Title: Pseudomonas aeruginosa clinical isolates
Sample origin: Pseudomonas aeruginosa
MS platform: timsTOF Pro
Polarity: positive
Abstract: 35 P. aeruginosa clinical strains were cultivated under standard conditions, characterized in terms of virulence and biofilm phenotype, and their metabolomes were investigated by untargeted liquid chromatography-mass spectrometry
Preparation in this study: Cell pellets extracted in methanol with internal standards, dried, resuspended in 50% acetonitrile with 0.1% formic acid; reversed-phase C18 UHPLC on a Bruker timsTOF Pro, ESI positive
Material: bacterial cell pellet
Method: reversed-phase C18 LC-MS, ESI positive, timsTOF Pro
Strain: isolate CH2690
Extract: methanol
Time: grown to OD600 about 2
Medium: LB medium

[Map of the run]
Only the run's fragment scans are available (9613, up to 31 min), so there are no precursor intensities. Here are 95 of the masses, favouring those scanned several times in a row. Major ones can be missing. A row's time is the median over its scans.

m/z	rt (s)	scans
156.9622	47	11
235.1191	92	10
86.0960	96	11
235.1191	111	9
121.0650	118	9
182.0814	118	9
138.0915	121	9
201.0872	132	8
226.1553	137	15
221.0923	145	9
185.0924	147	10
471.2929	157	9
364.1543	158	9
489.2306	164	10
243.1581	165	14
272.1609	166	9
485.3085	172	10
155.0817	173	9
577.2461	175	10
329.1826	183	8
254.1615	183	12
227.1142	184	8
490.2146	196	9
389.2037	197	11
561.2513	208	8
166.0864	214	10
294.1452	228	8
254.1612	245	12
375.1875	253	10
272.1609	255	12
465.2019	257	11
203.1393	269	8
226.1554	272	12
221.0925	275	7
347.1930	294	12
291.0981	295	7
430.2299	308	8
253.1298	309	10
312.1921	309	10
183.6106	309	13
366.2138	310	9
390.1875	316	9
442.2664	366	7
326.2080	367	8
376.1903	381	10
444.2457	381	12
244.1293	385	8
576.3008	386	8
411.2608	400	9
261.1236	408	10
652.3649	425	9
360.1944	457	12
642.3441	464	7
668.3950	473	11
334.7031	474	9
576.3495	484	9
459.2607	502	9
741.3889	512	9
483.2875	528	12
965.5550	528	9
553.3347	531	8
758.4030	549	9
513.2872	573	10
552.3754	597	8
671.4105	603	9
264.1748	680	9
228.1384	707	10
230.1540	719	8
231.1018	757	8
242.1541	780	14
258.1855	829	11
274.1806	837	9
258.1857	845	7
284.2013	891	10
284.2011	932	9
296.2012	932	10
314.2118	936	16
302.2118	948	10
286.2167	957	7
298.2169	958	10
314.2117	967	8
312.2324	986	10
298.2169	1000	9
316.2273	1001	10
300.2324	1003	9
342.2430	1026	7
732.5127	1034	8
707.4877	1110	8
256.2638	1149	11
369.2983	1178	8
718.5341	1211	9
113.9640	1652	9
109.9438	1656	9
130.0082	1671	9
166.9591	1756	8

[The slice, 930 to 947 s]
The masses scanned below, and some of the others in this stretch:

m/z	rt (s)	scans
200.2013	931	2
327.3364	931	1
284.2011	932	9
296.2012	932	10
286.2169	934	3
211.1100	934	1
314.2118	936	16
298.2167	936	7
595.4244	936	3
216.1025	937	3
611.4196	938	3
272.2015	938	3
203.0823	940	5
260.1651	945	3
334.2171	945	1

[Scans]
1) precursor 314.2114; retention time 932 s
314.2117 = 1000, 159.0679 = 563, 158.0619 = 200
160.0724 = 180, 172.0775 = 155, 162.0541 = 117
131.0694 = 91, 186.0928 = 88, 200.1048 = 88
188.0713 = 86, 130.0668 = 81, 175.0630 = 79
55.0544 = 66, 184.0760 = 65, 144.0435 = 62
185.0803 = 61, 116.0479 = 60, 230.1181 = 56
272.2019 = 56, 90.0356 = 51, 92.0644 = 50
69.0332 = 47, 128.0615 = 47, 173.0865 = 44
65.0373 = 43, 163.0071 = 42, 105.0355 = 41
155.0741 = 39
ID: Likely formula C20H27NO2 ([M+H]+, ion C20H28NO2+). (p = 0.84).
Fragment ions: 55.0544 = C4H7+; 69.0332 = C4H5O+; 144.0435 = C9H6NO+; 159.0679 = C10H9NO+•; 162.0541 = C9H8NO2+; 175.0630 = C10H9NO2+•; 184.0760 = C12H10NO+; 188.0713 = C11H10NO2+; 230.1181 = C14H16NO2+ loss of C6H12; 272.2019 = C18H26NO+ loss of C2H2O; 314.2117 = C20H28NO2+ (precursor)

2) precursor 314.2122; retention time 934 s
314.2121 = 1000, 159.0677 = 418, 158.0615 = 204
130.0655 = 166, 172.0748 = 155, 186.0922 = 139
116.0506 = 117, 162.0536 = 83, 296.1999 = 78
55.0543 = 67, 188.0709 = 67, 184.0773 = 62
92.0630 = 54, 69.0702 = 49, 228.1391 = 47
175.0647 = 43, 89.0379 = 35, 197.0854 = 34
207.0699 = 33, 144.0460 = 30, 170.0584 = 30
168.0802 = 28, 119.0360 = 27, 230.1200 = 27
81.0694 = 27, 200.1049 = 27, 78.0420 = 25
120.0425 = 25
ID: Likely formula C20H27NO2 ([M+H]+, ion C20H28NO2+). This scan alone may not settle the call. (p = 0.77).
Fragment ions: 55.0543 = C4H7+; 69.0702 = C5H9+; 81.0694 = C6H9+; 89.0379 = C7H5+; 92.0630 = C7H8+•; 130.0655 = C9H8N+; 159.0677 = C10H9NO+•; 168.0802 = C12H10N+; 186.0922 = C12H12NO+; 188.0709 = C11H10NO2+; 228.1391 = C15H18NO+ loss of C5H10O; 296.1999 = C20H26NO+ loss of H2O; 314.2121 = C20H28NO2+ (precursor)
Structure candidates for C20H27NO2 [M+H]+, most likely first: 1-hydroxy-2-[(Z)-undec-4-enyl]quinolin-4-one, CCCCCCC=CCCCc1cc(=O)c2ccccc2n1O: 6%; 2-(10-oxoundecyl)-1H-quinolin-4-one, CC(=O)CCCCCCCCCc1cc(=O)c2ccccc2[nH]1: 4%; not listed: 90%

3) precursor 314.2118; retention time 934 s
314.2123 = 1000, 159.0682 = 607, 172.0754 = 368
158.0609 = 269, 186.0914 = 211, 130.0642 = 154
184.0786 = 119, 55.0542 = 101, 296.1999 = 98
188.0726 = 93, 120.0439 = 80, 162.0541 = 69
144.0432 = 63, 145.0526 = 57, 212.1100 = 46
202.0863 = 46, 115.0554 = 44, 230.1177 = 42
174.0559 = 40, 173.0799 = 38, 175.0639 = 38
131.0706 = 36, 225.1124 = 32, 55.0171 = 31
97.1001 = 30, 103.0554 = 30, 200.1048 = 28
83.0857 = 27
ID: Likely formula C20H27NO2 ([M+H]+, ion C20H28NO2+). (p = 0.88). Likely class: Quinolines and derivatives.
Fragment ions: 55.0171 = C3H3O+; 55.0542 = C4H7+; 83.0857 = C6H11+; 120.0439 = C7H6NO+; 158.0609 = C10H8NO+; 159.0682 = C10H9NO+•; 162.0541 = C9H8NO2+; 172.0754 = C11H10NO+; 174.0559 = C10H8NO2+; 186.0914 = C12H12NO+; 202.0863 = C12H12NO2+; 230.1177 = C14H16NO2+ loss of C6H12; 296.1999 = C20H26NO+ loss of H2O; 314.2123 = C20H28NO2+ (precursor)

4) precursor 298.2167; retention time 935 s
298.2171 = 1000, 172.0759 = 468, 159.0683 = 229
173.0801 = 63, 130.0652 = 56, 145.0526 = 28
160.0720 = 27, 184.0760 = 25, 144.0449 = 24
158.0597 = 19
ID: [M+H]+ of C20H27NO; a weak lead is CCCCCCCCC=CCc1cc(=O)c2ccccc2[nH]1 or something close to it. (p = 0.52). Likely class: Quinolines and derivatives.
Fragment ions: 130.0652 = C9H8N+; 144.0449 = C9H6NO+; 158.0597 = C10H8NO+; 159.0683 = C10H9NO+•; 172.0759 = C11H10NO+; 184.0760 = C12H10NO+; 298.2171 = C20H28NO+ (precursor)

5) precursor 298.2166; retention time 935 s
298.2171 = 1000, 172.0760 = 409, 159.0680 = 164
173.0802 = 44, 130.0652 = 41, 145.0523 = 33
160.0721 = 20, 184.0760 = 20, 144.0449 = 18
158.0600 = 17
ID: [M+H]+ of C20H27NO; a weak lead is CCCCCCCCC=CCc1cc(=O)c2ccccc2[nH]1 or something close to it. (p = 0.52). Likely class: Quinolines and derivatives.
Fragment ions: 130.0652 = C9H8N+; 144.0449 = C9H6NO+; 158.0600 = C10H8NO+; 159.0680 = C10H9NO+•; 172.0760 = C11H10NO+; 184.0760 = C12H10NO+; 298.2171 = C20H28NO+ (precursor)

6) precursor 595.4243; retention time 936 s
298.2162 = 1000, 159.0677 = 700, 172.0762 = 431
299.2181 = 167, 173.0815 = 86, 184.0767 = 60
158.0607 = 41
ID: Appears at about the same time as scan 4, and the two masses fit one molecule, C20H27NO, as [M+H]+ there and [2M+H]+ here. That would make the ion C40H55N2O2+.
Fragment ions: 158.0607 = C10H8NO+; 159.0677 = C10H9NO+•; 172.0762 = C11H10NO+; 184.0767 = C12H10NO+; 298.2162 = C20H28NO+

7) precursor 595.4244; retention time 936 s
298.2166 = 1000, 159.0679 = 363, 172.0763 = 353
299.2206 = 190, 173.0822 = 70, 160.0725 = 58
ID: Comes out with scan 4, and the two masses fit one molecule, C20H27NO, as [M+H]+ there and [2M+H]+ here. That would make the ion C40H55N2O2+.
Fragment ions: 159.0679 = C10H9NO+•; 172.0763 = C11H10NO+; 298.2166 = C20H28NO+

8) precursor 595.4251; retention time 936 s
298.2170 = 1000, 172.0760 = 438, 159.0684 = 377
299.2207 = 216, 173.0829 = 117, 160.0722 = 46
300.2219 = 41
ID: Appears at about the same time as scan 4, and the two masses fit one molecule, C20H27NO, as [M+H]+ there and [2M+H]+ here. So this ion is probably C40H55N2O2+.
Fragment ions: 159.0684 = C10H9NO+•; 172.0760 = C11H10NO+; 173.0829 = C11H11NO+•; 298.2170 = C20H28NO+

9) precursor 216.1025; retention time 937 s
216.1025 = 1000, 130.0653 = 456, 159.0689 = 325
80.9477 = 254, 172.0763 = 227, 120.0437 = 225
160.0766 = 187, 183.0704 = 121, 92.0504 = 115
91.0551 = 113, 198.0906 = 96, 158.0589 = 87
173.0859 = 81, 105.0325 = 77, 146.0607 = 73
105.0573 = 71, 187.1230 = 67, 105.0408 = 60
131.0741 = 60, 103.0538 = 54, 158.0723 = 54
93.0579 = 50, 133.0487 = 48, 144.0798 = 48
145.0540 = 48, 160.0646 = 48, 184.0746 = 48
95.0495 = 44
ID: Likely formula C13H13NO2 ([M+H]+, ion C13H14NO2+). (p = 0.73).
Fragment ions: 91.0551 = C7H7+; 92.0504 = C6H6N+; 93.0579 = C6H7N+•; 95.0495 = C6H7O+; 103.0538 = C8H7+; 105.0573 = C7H7N+•; 120.0437 = C7H6NO+ loss of C6H8O; 130.0653 = C9H8N+ loss of C4H6O2; 146.0607 = C9H8NO+ loss of C4H6O; 158.0723 = C11H10O+•; 159.0689 = C10H9NO+•; 160.0766 = C10H10NO+ loss of C3H4O; 172.0763 = C11H10NO+ loss of C2H4O; 198.0906 = C13H12NO+ loss of H2O; 216.1025 = C13H14NO2+ (precursor)

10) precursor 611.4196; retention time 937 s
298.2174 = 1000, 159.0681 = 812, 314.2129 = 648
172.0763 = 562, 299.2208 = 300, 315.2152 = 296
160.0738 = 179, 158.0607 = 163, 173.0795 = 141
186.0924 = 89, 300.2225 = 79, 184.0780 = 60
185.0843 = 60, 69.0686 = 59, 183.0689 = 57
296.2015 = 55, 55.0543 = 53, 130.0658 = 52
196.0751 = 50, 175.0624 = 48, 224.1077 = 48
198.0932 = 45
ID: Low-mass fragments fit 130.0658 C9H8N+, 55.0543 C4H7+.

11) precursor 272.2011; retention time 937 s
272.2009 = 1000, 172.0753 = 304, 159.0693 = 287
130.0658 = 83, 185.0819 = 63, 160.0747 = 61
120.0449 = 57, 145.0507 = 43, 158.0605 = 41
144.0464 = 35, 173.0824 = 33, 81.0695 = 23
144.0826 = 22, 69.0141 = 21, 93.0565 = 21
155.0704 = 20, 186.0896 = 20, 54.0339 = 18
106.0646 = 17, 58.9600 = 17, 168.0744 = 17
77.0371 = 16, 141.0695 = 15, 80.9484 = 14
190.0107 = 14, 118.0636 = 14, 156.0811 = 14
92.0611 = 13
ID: Ion formula C18H26NO+; adduct and structure open. This scan alone may not settle the call.

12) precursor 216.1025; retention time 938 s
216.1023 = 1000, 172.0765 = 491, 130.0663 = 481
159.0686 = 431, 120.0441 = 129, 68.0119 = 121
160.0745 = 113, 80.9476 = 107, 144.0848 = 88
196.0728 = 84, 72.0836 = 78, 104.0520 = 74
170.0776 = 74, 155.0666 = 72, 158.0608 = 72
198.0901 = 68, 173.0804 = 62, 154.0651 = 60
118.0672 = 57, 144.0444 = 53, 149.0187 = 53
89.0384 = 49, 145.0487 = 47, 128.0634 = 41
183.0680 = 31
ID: Ion formula C13H14NO2+; adduct and structure open. This scan alone may not settle the call.

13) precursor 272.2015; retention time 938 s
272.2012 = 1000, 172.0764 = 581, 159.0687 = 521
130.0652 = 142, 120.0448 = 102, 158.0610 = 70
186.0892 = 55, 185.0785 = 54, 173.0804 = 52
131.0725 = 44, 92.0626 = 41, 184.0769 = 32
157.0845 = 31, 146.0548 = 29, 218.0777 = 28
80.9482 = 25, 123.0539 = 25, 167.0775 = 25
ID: [M+H]+ of C18H25NO, probably 2-Nonylquinolin-4(1h)-One, CCCCCCCCCc1cc(=O)c2ccccc2[nH]1. (p = 0.73). Likely class: Quinolines and derivatives.
Fragment ions: 120.0448 = C7H6NO+; 130.0652 = C9H8N+; 158.0610 = C10H8NO+; 159.0687 = C10H9NO+•; 172.0764 = C11H10NO+; 272.2012 = C18H26NO+ (precursor)
Structure candidates for C18H25NO [M+H]+, most likely first: 2-Nonylquinolin-4(1h)-One, CCCCCCCCCc1cc(=O)c2ccccc2[nH]1: 73%; not listed: 27%

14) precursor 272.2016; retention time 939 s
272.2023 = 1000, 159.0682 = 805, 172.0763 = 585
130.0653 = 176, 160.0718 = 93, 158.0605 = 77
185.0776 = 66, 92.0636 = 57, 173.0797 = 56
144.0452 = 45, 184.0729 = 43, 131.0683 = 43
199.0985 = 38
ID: [M+H]+ of C18H25NO, probably 2-Nonylquinolin-4(1h)-One, CCCCCCCCCc1cc(=O)c2ccccc2[nH]1. (p = 0.73). Likely class: Quinolines and derivatives.
Fragment ions: 130.0653 = C9H8N+; 144.0452 = C9H6NO+; 158.0605 = C10H8NO+; 159.0682 = C10H9NO+•; 172.0763 = C11H10NO+; 272.2023 = C18H26NO+ (precursor)
Structure candidates for C18H25NO [M+H]+, most likely first: 2-Nonylquinolin-4(1h)-One, CCCCCCCCCc1cc(=O)c2ccccc2[nH]1: 73%; not listed: 27%

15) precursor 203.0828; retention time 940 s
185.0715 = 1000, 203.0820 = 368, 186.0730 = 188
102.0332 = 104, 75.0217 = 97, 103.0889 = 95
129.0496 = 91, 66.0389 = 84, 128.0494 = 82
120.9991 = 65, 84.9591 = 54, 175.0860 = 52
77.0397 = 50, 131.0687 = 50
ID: Neutral losses: H2O to 185.0715. Low-mass fragments fit 128.0494 C9H6N+.

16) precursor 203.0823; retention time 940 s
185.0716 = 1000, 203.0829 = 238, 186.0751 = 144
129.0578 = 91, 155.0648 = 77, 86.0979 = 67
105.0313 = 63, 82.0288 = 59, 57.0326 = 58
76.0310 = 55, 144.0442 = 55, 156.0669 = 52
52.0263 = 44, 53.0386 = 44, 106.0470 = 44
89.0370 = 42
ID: [M+H]+ of C11H10N2O2, probably Vasicinone, O=c1c2ccccc2nc2n1CCC2O. (p = 0.81). Likely class: Diazanaphthalenes. This scan alone may not settle the call.
Fragment ions: 53.0386 = C4H5+; 57.0326 = C3H5O+; 82.0288 = C4H4NO+; 144.0442 = C9H6NO+ loss of C2H5NO; 185.0716 = C11H9N2O+ loss of H2O; 203.0829 = C11H11N2O2+ (precursor)
Structure candidates for C11H10N2O2 [M+H]+, most likely first: Vasicinone, O=c1c2ccccc2nc2n1CCC2O: 81%; not listed: 19%

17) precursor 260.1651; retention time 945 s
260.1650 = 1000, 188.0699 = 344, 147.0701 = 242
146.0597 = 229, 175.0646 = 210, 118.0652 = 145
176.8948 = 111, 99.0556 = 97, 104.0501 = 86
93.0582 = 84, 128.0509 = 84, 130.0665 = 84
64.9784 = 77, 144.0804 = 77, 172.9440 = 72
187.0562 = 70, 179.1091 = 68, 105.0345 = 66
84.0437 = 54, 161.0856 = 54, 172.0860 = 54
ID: Tentatively 2-heptyl-3-hydroxy-4(1H)-Quinolone, CCCCCCCc1nc2ccccc2c(O)c1O (C16H21NO2, [M+H]+).

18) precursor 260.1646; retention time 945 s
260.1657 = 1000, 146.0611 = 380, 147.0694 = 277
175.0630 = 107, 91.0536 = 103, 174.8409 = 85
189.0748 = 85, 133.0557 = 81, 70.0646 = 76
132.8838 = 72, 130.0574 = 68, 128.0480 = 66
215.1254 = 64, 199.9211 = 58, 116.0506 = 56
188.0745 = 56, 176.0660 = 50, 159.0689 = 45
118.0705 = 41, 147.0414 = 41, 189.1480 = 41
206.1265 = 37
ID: Tentatively 2-heptyl-3-hydroxy-4(1H)-Quinolone, CCCCCCCc1nc2ccccc2c(O)c1O (C16H21NO2, [M+H]+).

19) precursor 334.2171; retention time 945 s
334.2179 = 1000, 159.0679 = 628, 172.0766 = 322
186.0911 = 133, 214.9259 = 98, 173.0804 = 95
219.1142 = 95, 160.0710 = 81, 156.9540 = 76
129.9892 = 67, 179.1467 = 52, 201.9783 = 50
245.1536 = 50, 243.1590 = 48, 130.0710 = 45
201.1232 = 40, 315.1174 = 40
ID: Ion formula probably C23H28NO+. (p = 0.81). Likely class: Quinolines and derivatives.
Fragment ions: 159.0679 = C10H9NO+•; 172.0766 = C11H10NO+; 186.0911 = C12H12NO+; 334.2179 = C23H28NO+ (precursor)

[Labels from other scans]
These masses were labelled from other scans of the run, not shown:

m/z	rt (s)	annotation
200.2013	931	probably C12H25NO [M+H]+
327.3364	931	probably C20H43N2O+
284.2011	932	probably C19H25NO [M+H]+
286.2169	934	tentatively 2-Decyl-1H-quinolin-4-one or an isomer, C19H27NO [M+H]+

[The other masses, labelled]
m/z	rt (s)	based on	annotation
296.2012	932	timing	probably [M+H-H2O]+ of the molecule that gives 314.2118 (C20H27NO2)
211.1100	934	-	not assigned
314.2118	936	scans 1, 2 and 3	probably C20H27NO2 [M+H]+
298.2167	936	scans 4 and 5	tentatively CCCCCCCCC=CCc1cc(=O)c2ccccc2[nH]1 or an isomer, C20H27NO [M+H]+
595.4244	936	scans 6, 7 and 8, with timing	probably [2M+H]+ of the molecule that gives 298.2167 (tentatively CCCCCCCCC=CCc1cc(=O)c2ccccc2[nH]1 or an isomer)
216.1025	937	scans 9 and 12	probably C13H13NO2 [M+H]+
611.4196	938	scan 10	not assigned
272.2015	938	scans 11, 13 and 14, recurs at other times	likely 2-Nonylquinolin-4(1h)-One, C18H25NO [M+H]+ (perhaps background, or a peak's tail)
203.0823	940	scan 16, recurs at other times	likely Vasicinone, C11H10N2O2 [M+H]+ (perhaps background, or a peak's tail)
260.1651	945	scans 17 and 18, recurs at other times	tentatively 2-heptyl-3-hydroxy-4(1H)-Quinolone, C16H21NO2 [M+H]+ (perhaps background, or a peak's tail)
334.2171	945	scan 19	tentatively C23H28NO+

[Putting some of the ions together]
- At 936 s, 2 masses probably come from one molecule, C20H27NO2: 314.2118 [M+H]+ and 296.2012 [M+H-H2O]+.
- At 936 s, 2 masses probably come from one molecule, tentatively CCCCCCCCC=CCc1cc(=O)c2ccccc2[nH]1 or an isomer (C20H27NO): 298.2167 [M+H]+ and 595.4244 [2M+H]+.